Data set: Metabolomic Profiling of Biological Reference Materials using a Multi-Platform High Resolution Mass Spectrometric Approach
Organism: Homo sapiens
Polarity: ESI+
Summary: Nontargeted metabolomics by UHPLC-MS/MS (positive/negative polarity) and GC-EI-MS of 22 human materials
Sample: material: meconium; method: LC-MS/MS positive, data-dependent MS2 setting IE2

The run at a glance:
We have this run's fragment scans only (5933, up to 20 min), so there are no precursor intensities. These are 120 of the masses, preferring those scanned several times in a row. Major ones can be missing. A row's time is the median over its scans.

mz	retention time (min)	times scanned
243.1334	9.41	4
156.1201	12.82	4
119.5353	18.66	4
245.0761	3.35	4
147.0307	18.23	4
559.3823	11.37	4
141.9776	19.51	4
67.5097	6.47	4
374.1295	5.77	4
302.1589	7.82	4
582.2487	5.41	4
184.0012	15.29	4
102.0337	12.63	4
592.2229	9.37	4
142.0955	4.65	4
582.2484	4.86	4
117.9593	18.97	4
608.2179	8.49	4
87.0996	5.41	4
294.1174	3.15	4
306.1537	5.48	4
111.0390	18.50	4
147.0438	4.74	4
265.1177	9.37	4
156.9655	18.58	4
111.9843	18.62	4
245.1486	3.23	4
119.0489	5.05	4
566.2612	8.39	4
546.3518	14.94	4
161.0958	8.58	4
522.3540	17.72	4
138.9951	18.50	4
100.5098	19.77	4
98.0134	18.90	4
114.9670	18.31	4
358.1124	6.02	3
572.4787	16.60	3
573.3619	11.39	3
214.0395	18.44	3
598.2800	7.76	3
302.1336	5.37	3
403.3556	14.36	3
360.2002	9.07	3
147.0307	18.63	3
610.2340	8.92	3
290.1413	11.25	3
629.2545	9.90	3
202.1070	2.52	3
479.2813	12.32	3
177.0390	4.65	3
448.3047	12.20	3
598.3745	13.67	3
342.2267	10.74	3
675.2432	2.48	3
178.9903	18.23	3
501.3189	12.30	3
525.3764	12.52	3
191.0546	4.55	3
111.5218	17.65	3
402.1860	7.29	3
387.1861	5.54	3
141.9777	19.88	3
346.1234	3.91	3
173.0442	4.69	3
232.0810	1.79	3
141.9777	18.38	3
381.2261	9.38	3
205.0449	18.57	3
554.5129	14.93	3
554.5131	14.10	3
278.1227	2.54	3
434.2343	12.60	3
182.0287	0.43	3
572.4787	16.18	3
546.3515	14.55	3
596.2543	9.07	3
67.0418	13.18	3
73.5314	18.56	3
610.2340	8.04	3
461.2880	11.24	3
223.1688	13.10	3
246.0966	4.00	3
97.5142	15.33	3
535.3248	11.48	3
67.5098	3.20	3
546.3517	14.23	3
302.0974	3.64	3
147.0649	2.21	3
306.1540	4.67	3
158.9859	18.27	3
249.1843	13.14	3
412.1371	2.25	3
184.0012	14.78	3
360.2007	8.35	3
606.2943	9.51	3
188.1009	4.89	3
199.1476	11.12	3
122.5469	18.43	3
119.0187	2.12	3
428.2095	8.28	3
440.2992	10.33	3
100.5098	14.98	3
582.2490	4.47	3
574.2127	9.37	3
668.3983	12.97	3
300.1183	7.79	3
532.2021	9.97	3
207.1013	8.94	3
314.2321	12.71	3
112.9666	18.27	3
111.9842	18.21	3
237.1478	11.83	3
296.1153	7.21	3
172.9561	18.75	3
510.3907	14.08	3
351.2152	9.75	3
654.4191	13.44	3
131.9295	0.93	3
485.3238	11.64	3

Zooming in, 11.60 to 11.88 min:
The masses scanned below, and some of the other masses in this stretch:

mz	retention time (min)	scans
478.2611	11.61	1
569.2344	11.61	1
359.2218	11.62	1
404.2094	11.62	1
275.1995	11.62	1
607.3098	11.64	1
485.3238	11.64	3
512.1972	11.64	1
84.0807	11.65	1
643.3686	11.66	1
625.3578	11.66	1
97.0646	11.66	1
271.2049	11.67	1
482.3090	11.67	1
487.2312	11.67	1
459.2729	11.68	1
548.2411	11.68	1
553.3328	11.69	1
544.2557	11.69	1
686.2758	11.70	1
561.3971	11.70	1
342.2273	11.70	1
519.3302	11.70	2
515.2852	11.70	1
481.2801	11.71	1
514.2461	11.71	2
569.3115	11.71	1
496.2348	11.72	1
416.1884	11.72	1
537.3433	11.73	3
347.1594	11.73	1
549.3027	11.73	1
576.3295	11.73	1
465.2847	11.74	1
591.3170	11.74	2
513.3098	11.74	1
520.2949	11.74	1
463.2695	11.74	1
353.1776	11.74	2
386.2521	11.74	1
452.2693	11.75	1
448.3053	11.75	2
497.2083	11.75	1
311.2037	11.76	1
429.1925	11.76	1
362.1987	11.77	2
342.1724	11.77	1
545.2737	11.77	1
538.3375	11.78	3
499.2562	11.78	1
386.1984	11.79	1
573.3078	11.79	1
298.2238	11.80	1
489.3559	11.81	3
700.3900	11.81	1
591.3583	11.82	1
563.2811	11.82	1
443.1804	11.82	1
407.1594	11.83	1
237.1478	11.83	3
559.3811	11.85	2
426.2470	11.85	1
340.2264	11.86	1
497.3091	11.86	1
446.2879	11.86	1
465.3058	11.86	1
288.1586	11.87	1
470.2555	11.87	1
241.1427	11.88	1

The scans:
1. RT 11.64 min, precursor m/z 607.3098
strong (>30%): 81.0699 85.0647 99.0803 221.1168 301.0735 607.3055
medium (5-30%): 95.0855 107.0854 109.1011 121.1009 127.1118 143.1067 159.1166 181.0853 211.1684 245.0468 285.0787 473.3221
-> By mass alone: 159.1166 C12H15+, 143.1067 C8H15O2+, 127.1118 C8H15O+, 121.1009 C9H13+, 109.1011 C8H13+, 107.0854 C8H11+, 99.0803 C6H11O+, 95.0855 C7H11+, 85.0647 C5H9O+, 81.0699 C6H9+. No formula scored well. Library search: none.

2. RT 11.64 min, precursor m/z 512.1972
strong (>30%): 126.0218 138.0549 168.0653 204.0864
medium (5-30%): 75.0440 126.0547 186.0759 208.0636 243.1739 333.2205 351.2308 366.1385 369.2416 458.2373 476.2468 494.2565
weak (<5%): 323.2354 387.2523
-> Ion C20H34NO14+, likely [M+H]+ of C20H33NO14; structure open. Confidence 0.82.
Assigned peaks:
  m/z 366.1385 C14H24NO10+
  m/z 243.1739 C17H23O+
  m/z 204.0864 C8H14NO5+
  m/z 186.0759 C8H12NO4+
  m/z 168.0653 C8H10NO3+
  m/z 138.0549 C7H8NO2+
  m/z 126.0547 C6H8NO2+
  m/z 75.0440 C3H7O2+

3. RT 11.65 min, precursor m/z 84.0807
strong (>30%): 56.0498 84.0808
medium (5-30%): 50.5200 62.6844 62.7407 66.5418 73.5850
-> Ion C5H10N+, likely [M+H]+ of C5H9N; structure open. This scan alone may not settle the call. Confidence 0.82.
Assigned peaks:
  m/z 84.0808 precursor
  m/z 56.0498 C3H6N+

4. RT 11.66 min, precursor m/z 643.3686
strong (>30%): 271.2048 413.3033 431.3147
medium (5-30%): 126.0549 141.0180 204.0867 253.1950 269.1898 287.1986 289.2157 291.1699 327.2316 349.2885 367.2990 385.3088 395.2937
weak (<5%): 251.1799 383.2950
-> Ion C33H55O12+, likely [M+H]+ of C33H54O12; structure open. Confidence 0.81.
Assigned peaks:
  m/z 431.3147 C27H43O4+
  m/z 413.3033 C27H41O3+
  m/z 385.3088 C26H41O2+
  m/z 383.2950 C26H39O2+
  m/z 367.2990 C26H39O+
  m/z 349.2885 C26H37+
  m/z 327.2316 C22H31O2+
  m/z 289.2157 C19H29O2+
  m/z 271.2048 C19H27O+
  m/z 269.1898 C19H25O+
  m/z 253.1950 C19H25+
  m/z 251.1799 C19H23+
  m/z 141.0180 C6H5O4+

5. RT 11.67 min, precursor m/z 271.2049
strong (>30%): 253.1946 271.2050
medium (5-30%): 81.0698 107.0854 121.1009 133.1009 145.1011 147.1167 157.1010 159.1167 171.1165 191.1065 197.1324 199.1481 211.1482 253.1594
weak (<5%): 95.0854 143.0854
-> Ion formula C19H27O+; adduct and structure open. Confidence 1.00.
Assigned peaks:
  m/z 271.2050 precursor
  m/z 253.1946 C19H25+
  m/z 211.1482 C16H19+
  m/z 199.1481 C15H19+
  m/z 197.1324 C15H17+
  m/z 171.1165 C13H15+
  m/z 159.1167 C12H15+
  m/z 157.1010 C12H13+
  m/z 147.1167 C11H15+
  m/z 145.1011 C11H13+
  m/z 143.0854 C11H11+
  m/z 133.1009 C10H13+
  m/z 121.1009 C9H13+
  m/z 107.0854 C8H11+
  m/z 95.0854 C7H11+
  m/z 81.0698 C6H9+

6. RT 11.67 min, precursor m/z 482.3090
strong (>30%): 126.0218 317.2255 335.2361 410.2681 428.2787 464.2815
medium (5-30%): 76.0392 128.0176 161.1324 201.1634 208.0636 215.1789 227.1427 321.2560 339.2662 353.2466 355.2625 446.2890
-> Ion C26H44NO7+, likely [M+H]+ of C26H43NO7; structure open. Confidence 0.86.
Assigned peaks:
  m/z 446.2890 C26H40NO5+
  m/z 428.2787 C26H38NO4+
  m/z 410.2681 C26H36NO3+
  m/z 355.2625 C24H35O2+
  m/z 353.2466 C24H33O2+
  m/z 335.2361 C24H31O+
  m/z 321.2560 C24H33+
  m/z 317.2255 C24H29+
  m/z 227.1427 C16H19O+
  m/z 215.1789 C16H23+
  m/z 201.1634 C15H21+
  m/z 161.1324 C12H17+
  m/z 76.0392 C2H6NO2+

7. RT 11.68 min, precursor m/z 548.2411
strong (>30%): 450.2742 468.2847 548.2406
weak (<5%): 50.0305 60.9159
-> Ion formula probably C27H38N3O7S+. Confidence 0.58.
Assigned peaks:
  m/z 548.2406 precursor
  m/z 468.2847 C27H38N3O4+
  m/z 450.2742 C27H36N3O3+

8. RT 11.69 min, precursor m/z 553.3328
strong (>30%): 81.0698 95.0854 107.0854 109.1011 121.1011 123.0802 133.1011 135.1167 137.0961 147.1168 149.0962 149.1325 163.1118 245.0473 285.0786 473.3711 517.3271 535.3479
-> By mass alone: 163.1118 C11H15O+, 149.1325 C11H17+, 149.0962 C10H13O+, 147.1168 C11H15+, 137.0961 C9H13O+, 135.1167 C10H15+, 133.1011 C10H13+, 123.0802 C8H11O+, 121.1011 C9H13+, 109.1011 C8H13+, 107.0854 C8H11+, 95.0854 C7H11+, 81.0698 C6H9+. No formula scored well. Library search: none.

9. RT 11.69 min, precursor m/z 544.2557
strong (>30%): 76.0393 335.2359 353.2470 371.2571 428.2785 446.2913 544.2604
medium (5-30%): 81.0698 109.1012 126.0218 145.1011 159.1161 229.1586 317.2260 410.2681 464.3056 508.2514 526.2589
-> Ion formula probably C26H42NO9S+. Confidence 0.59.
Assigned peaks:
  m/z 544.2604 precursor
  m/z 508.2514 C26H38NO9+
  m/z 446.2913 C26H40NO5+
  m/z 371.2571 C24H35O3+
  m/z 353.2470 C24H33O2+
  m/z 335.2359 C24H31O+
  m/z 317.2260 C24H29+
  m/z 229.1586 C16H21O+
  m/z 159.1161 C12H15+
  m/z 145.1011 C11H13+
  m/z 126.0218 C2H8NO3S+
  m/z 109.1012 C8H13+
  m/z 81.0698 C6H9+
  m/z 76.0393 C2H6NO2+
Possible structures for C26H41NO9S [M+H]+ (probability):
  0.16 Glycocholenate sulfate, CC(C=CC(=O)NCC(=O)O)C1CCC2C3C(O)CC4CC(OS(=O)(=O)O)CCC4(C)C3CC(O)C12C
  0.05 CC(CCC(=O)NCC(=O)O)C1CCC2C3C(O)C=C4CC(OS(=O)(=O)O)CCC4(C)C3CC(O)C12C
  0.79 something else

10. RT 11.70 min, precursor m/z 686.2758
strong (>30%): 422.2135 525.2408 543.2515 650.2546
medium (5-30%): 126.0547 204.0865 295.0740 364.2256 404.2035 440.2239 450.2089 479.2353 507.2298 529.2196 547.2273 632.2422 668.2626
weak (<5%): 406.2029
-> Neutral losses: 2 H2O to 650.2546. By mass alone: 126.0547 C6H8NO2+. No formula scored well. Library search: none.

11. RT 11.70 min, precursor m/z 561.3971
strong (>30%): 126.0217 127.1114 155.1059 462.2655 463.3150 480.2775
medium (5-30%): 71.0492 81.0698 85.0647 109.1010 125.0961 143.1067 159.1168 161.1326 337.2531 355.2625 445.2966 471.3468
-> By mass alone: 161.1326 C12H17+, 159.1168 C12H15+, 143.1067 C8H15O2+, 127.1114 C8H15O+, 125.0961 C8H13O+, 109.1010 C8H13+, 85.0647 C5H9O+, 81.0698 C6H9+, 71.0492 C4H7O+. No formula scored well. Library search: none.

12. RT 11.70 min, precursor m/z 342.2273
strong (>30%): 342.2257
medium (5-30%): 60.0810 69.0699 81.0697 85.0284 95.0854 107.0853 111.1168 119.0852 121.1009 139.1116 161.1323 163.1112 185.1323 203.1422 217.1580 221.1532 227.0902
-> Ion C18H32NO5+, likely [M+H]+ of C18H31NO5; structure open. Confidence 0.74.
Assigned peaks:
  m/z 342.2257 precursor
  m/z 227.0902 C11H15O5+
  m/z 221.1532 C14H21O2+
  m/z 217.1580 C15H21O+
  m/z 185.1323 C14H17+
  m/z 163.1112 C11H15O+
  m/z 161.1323 C12H17+
  m/z 139.1116 C9H15O+
  m/z 121.1009 C9H13+
  m/z 119.0852 C9H11+
  m/z 111.1168 C8H15+
  m/z 107.0853 C8H11+
  m/z 95.0854 C7H11+
  m/z 85.0284 C4H5O2+
  m/z 81.0697 C6H9+
  m/z 69.0699 C5H9+
  m/z 60.0810 C3H10N+

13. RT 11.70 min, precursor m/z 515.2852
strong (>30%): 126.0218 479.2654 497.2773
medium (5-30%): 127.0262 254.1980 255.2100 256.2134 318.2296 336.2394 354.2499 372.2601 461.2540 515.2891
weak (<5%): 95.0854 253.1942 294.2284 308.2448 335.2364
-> Neutral losses: 2 H2O to 479.2654, 3 H2O to 461.2540. No formula scored well. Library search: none.

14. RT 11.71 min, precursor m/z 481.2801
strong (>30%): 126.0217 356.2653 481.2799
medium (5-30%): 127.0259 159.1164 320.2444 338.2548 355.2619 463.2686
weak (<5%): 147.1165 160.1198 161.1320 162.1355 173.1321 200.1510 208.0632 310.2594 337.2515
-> Neutral losses: H2O to 463.2686. By mass alone: 159.1164 C12H15+. No formula scored well. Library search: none.

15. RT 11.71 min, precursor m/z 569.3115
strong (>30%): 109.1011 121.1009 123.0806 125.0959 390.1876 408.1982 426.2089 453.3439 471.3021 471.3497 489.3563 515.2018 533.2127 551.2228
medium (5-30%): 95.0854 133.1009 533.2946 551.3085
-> Ion formula probably C30H49O8S+. Confidence 0.63.
Assigned peaks:
  m/z 533.2946 C30H45O6S+
  m/z 489.3563 C30H49O5+
  m/z 133.1009 C10H13+
  m/z 125.0959 C8H13O+
  m/z 123.0806 C8H11O+
  m/z 121.1009 C9H13+
  m/z 109.1011 C8H13+
  m/z 95.0854 C7H11+

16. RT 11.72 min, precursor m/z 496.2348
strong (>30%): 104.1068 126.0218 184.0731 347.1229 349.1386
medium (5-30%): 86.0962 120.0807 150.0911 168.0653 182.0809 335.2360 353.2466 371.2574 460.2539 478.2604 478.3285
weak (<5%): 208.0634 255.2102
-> By mass alone: 168.0653 C8H10NO3+, 150.0911 C9H12NO+, 120.0807 C8H10N+, 104.1068 C5H14NO+, 86.0962 C5H12N+. Commonly read as 104.1068 (choline), though other structures fit. No formula scored well. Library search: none.

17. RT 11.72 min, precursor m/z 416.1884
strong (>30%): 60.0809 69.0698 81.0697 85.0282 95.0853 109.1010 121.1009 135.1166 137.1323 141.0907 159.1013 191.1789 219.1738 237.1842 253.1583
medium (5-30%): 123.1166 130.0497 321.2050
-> Ion formula probably C23H30NO4S+. Another ion of the same compound would help confirm this. Confidence 0.79.
Assigned peaks:
  m/z 253.1583 C18H21O+
  m/z 237.1842 C15H25O2+
  m/z 219.1738 C15H23O+
  m/z 191.1789 C14H23+
  m/z 159.1013 C8H15O3+
  m/z 141.0907 C8H13O2+
  m/z 137.1323 C10H17+
  m/z 135.1166 C10H15+
  m/z 130.0497 C5H8NO3+
  m/z 123.1166 C9H15+
  m/z 121.1009 C9H13+
  m/z 109.1010 C8H13+
  m/z 95.0853 C7H11+
  m/z 85.0282 C4H5O2+
  m/z 81.0697 C6H9+
  m/z 69.0698 C5H9+
  m/z 60.0809 C3H10N+

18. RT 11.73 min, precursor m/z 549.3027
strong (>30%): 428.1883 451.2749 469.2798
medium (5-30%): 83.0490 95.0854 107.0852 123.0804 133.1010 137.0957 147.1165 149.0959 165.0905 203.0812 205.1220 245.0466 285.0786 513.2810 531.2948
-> Neutral losses: 2 H2O to 513.2810. By mass alone: 149.0959 C10H13O+, 147.1165 C11H15+, 137.0957 C9H13O+, 133.1010 C10H13+, 123.0804 C8H11O+, 107.0852 C8H11+, 95.0854 C7H11+, 83.0490 C5H7O+. No formula scored well. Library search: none.

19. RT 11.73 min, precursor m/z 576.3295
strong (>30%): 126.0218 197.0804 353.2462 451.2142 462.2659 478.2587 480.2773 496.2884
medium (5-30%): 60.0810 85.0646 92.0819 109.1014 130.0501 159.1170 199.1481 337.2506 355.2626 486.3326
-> By mass alone: 159.1170 C12H15+, 130.0501 C5H8NO3+, 109.1014 C8H13+, 85.0646 C5H9O+, 60.0810 C3H10N+. No formula scored well. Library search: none.

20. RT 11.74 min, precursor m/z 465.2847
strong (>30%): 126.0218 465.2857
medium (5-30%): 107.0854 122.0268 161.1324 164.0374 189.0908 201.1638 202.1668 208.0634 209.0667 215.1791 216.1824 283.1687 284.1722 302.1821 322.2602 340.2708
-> By mass alone: 161.1324 C12H17+, 107.0854 C8H11+. No formula scored well. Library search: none.

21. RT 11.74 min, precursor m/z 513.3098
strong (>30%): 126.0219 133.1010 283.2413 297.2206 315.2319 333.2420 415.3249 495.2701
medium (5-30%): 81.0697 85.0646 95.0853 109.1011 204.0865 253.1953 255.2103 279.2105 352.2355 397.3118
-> By mass alone: 133.1010 C10H13+, 109.1011 C8H13+, 95.0853 C7H11+, 85.0646 C5H9O+, 81.0697 C6H9+. Formula candidates: C25H45N4O5S+ 0.18. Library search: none.

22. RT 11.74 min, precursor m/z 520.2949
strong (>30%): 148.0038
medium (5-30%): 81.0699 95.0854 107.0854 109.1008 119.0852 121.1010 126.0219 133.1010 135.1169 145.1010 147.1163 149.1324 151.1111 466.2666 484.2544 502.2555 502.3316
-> By mass alone: 149.1324 C11H17+, 147.1163 C11H15+, 145.1010 C11H13+, 135.1169 C10H15+, 133.1010 C10H13+, 121.1010 C9H13+, 119.0852 C9H11+, 109.1008 C8H13+, 107.0854 C8H11+, 95.0854 C7H11+, 81.0699 C6H9+. No formula scored well. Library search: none.

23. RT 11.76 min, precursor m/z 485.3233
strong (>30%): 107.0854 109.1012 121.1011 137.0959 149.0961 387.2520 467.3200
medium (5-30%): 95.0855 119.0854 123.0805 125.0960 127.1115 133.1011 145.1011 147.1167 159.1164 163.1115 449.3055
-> Ion formula probably C30H45O5+. Possibly formed in the source. Confidence 0.77.
Assigned peaks:
  m/z 449.3055 C30H41O3+
  m/z 387.2520 C24H35O4+
  m/z 163.1115 C11H15O+
  m/z 159.1164 C12H15+
  m/z 149.0961 C10H13O+
  m/z 147.1167 C11H15+
  m/z 145.1011 C11H13+
  m/z 137.0959 C9H13O+
  m/z 133.1011 C10H13+
  m/z 127.1115 C8H15O+
  m/z 125.0960 C8H13O+
  m/z 123.0805 C8H11O+
  m/z 121.1011 C9H13+
  m/z 119.0854 C9H11+
  m/z 109.1012 C8H13+
  m/z 107.0854 C8H11+
  m/z 95.0855 C7H11+

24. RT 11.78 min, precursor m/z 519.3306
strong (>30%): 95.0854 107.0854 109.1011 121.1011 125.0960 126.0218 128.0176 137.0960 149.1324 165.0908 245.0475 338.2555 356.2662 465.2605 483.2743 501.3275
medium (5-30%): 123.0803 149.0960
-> Ion formula probably C30H47O7+. Confidence 0.68.
Assigned peaks:
  m/z 165.0908 C10H13O2+
  m/z 149.1324 C11H17+
  m/z 149.0960 C10H13O+
  m/z 137.0960 C9H13O+
  m/z 125.0960 C8H13O+
  m/z 123.0803 C8H11O+
  m/z 121.1011 C9H13+
  m/z 109.1011 C8H13+
  m/z 107.0854 C8H11+
  m/z 95.0854 C7H11+
Possible structures for C30H46O7 [M+H]+ (probability):
  0.33 Cucurbitacin F, CC(C)(O)C=CC(=O)C(C)(O)C1C(O)CC2(C)C3CC=C4C(CC(O)C(O)C4(C)C)C3(C)C(=O)CC12C
  0.08 Cucurbitacin R, CC(C)(O)CCC(=O)C(C)(O)C1C(O)CC2(C)C3CC=C4C(CC(O)C(=O)C4(C)C)C3(C)C(=O)CC12C
  0.59 something else

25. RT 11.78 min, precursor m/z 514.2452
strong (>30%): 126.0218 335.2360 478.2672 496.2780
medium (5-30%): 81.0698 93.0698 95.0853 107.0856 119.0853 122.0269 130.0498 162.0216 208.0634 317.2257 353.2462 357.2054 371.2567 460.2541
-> By mass alone: 130.0498 C5H8NO3+, 119.0853 C9H11+, 107.0856 C8H11+, 95.0853 C7H11+, 93.0698 C7H9+, 81.0698 C6H9+. No formula scored well. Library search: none.

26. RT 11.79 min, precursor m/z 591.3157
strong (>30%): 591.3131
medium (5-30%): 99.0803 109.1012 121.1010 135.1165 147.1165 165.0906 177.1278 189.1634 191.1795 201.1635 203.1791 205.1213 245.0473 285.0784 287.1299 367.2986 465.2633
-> Ion formula probably C32H47O10+. Confidence 0.52.
Assigned peaks:
  m/z 591.3131 precursor
  m/z 465.2633 C29H37O5+
  m/z 367.2986 C26H39O+
  m/z 205.1213 C13H17O2+
  m/z 203.1791 C15H23+
  m/z 201.1635 C15H21+
  m/z 191.1795 C14H23+
  m/z 189.1634 C14H21+
  m/z 177.1278 C12H17O+
  m/z 165.0906 C10H13O2+
  m/z 147.1165 C11H15+
  m/z 135.1165 C10H15+
  m/z 121.1010 C9H13+
  m/z 109.1012 C8H13+
  m/z 99.0803 C6H11O+

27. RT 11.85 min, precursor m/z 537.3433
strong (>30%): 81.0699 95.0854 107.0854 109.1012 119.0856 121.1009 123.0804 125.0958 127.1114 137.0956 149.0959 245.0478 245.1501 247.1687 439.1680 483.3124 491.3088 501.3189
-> Ion C30H49O8+, likely [M+H]+ of C30H48O8; structure open. Confidence 0.79.
Assigned peaks:
  m/z 501.3189 C30H45O6+
  m/z 247.1687 C16H23O2+
  m/z 149.0959 C10H13O+
  m/z 137.0956 C9H13O+
  m/z 127.1114 C8H15O+
  m/z 125.0958 C8H13O+
  m/z 123.0804 C8H11O+
  m/z 121.1009 C9H13+
  m/z 119.0856 C9H11+
  m/z 109.1012 C8H13+
  m/z 107.0854 C8H11+
  m/z 95.0854 C7H11+
  m/z 81.0699 C6H9+

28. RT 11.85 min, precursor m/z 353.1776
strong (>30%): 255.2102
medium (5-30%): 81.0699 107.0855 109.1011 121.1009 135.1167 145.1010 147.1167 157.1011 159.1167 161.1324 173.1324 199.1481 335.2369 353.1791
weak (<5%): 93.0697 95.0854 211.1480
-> Ion formula C19H29O4S+; adduct and structure open. Confidence 0.98. Class: Steroids and steroid derivatives.
Assigned peaks:
  m/z 353.1791 precursor
  m/z 255.2102 C19H27+
  m/z 211.1480 C16H19+
  m/z 199.1481 C15H19+
  m/z 173.1324 C13H17+
  m/z 161.1324 C12H17+
  m/z 159.1167 C12H15+
  m/z 157.1011 C12H13+
  m/z 147.1167 C11H15+
  m/z 145.1010 C11H13+
  m/z 135.1167 C10H15+
  m/z 121.1009 C9H13+
  m/z 109.1011 C8H13+
  m/z 107.0855 C8H11+
  m/z 95.0854 C7H11+
  m/z 93.0697 C7H9+
  m/z 81.0699 C6H9+

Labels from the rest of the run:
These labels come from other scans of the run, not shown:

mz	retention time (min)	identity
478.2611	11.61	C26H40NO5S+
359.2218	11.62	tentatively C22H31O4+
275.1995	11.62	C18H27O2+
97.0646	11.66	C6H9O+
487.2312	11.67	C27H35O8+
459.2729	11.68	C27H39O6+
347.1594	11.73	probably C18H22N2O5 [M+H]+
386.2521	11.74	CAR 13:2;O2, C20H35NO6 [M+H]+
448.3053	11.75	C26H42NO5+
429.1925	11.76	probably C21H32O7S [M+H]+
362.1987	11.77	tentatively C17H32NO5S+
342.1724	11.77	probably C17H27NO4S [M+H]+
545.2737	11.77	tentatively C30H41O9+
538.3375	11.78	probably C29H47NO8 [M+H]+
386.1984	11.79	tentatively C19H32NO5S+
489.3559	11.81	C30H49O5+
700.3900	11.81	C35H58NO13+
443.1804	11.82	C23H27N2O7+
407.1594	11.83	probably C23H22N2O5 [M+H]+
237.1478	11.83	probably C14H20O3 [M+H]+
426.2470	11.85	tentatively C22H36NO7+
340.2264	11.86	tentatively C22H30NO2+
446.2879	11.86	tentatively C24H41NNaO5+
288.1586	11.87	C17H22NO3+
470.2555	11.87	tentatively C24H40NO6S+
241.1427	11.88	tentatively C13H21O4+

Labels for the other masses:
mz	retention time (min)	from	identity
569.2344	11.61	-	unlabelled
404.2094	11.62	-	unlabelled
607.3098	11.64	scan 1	unlabelled
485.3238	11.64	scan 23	tentatively C30H45O5+
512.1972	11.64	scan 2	probably C20H33NO14 [M+H]+
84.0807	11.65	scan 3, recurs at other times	probably C5H9N [M+H]+ (perhaps background, or a peak's tail)
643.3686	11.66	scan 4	probably C33H54O12 [M+H]+
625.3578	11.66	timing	probably [M+H-H2O]+ of the molecule that gives 643.3686 (C33H54O12)
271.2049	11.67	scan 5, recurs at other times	C19H27O+ (perhaps background, or a peak's tail)
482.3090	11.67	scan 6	probably C26H43NO7 [M+H]+
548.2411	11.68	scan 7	tentatively C27H38N3O7S+
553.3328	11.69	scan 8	unlabelled
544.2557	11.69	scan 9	tentatively C26H42NO9S+
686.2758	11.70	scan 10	unlabelled
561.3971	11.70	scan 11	unlabelled
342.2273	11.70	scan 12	probably C18H31NO5 [M+H]+
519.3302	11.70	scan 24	tentatively C30H47O7+
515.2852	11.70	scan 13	unlabelled
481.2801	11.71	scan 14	unlabelled
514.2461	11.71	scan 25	unlabelled
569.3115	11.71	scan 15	tentatively C30H49O8S+
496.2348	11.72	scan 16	unlabelled
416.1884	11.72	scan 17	tentatively C23H30NO4S+
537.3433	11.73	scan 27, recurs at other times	probably C30H48O8 [M+H]+ (perhaps background, or a peak's tail)
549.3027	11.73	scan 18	unlabelled
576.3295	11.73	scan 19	unlabelled
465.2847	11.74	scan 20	unlabelled
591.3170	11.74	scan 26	tentatively C32H47O10+
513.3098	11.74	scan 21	unlabelled
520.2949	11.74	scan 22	unlabelled
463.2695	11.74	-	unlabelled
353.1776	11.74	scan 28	C19H29O4S+
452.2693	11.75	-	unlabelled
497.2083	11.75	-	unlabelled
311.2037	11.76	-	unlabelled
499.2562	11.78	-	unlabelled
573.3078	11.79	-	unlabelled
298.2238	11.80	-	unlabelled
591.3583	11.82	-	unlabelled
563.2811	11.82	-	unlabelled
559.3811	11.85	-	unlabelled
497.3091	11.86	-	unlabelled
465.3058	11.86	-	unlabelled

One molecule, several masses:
- At 11.66 min, 2 masses probably come from one molecule, C33H54O12: 643.3686 [M+H]+ and 625.3578 [M+H-H2O]+.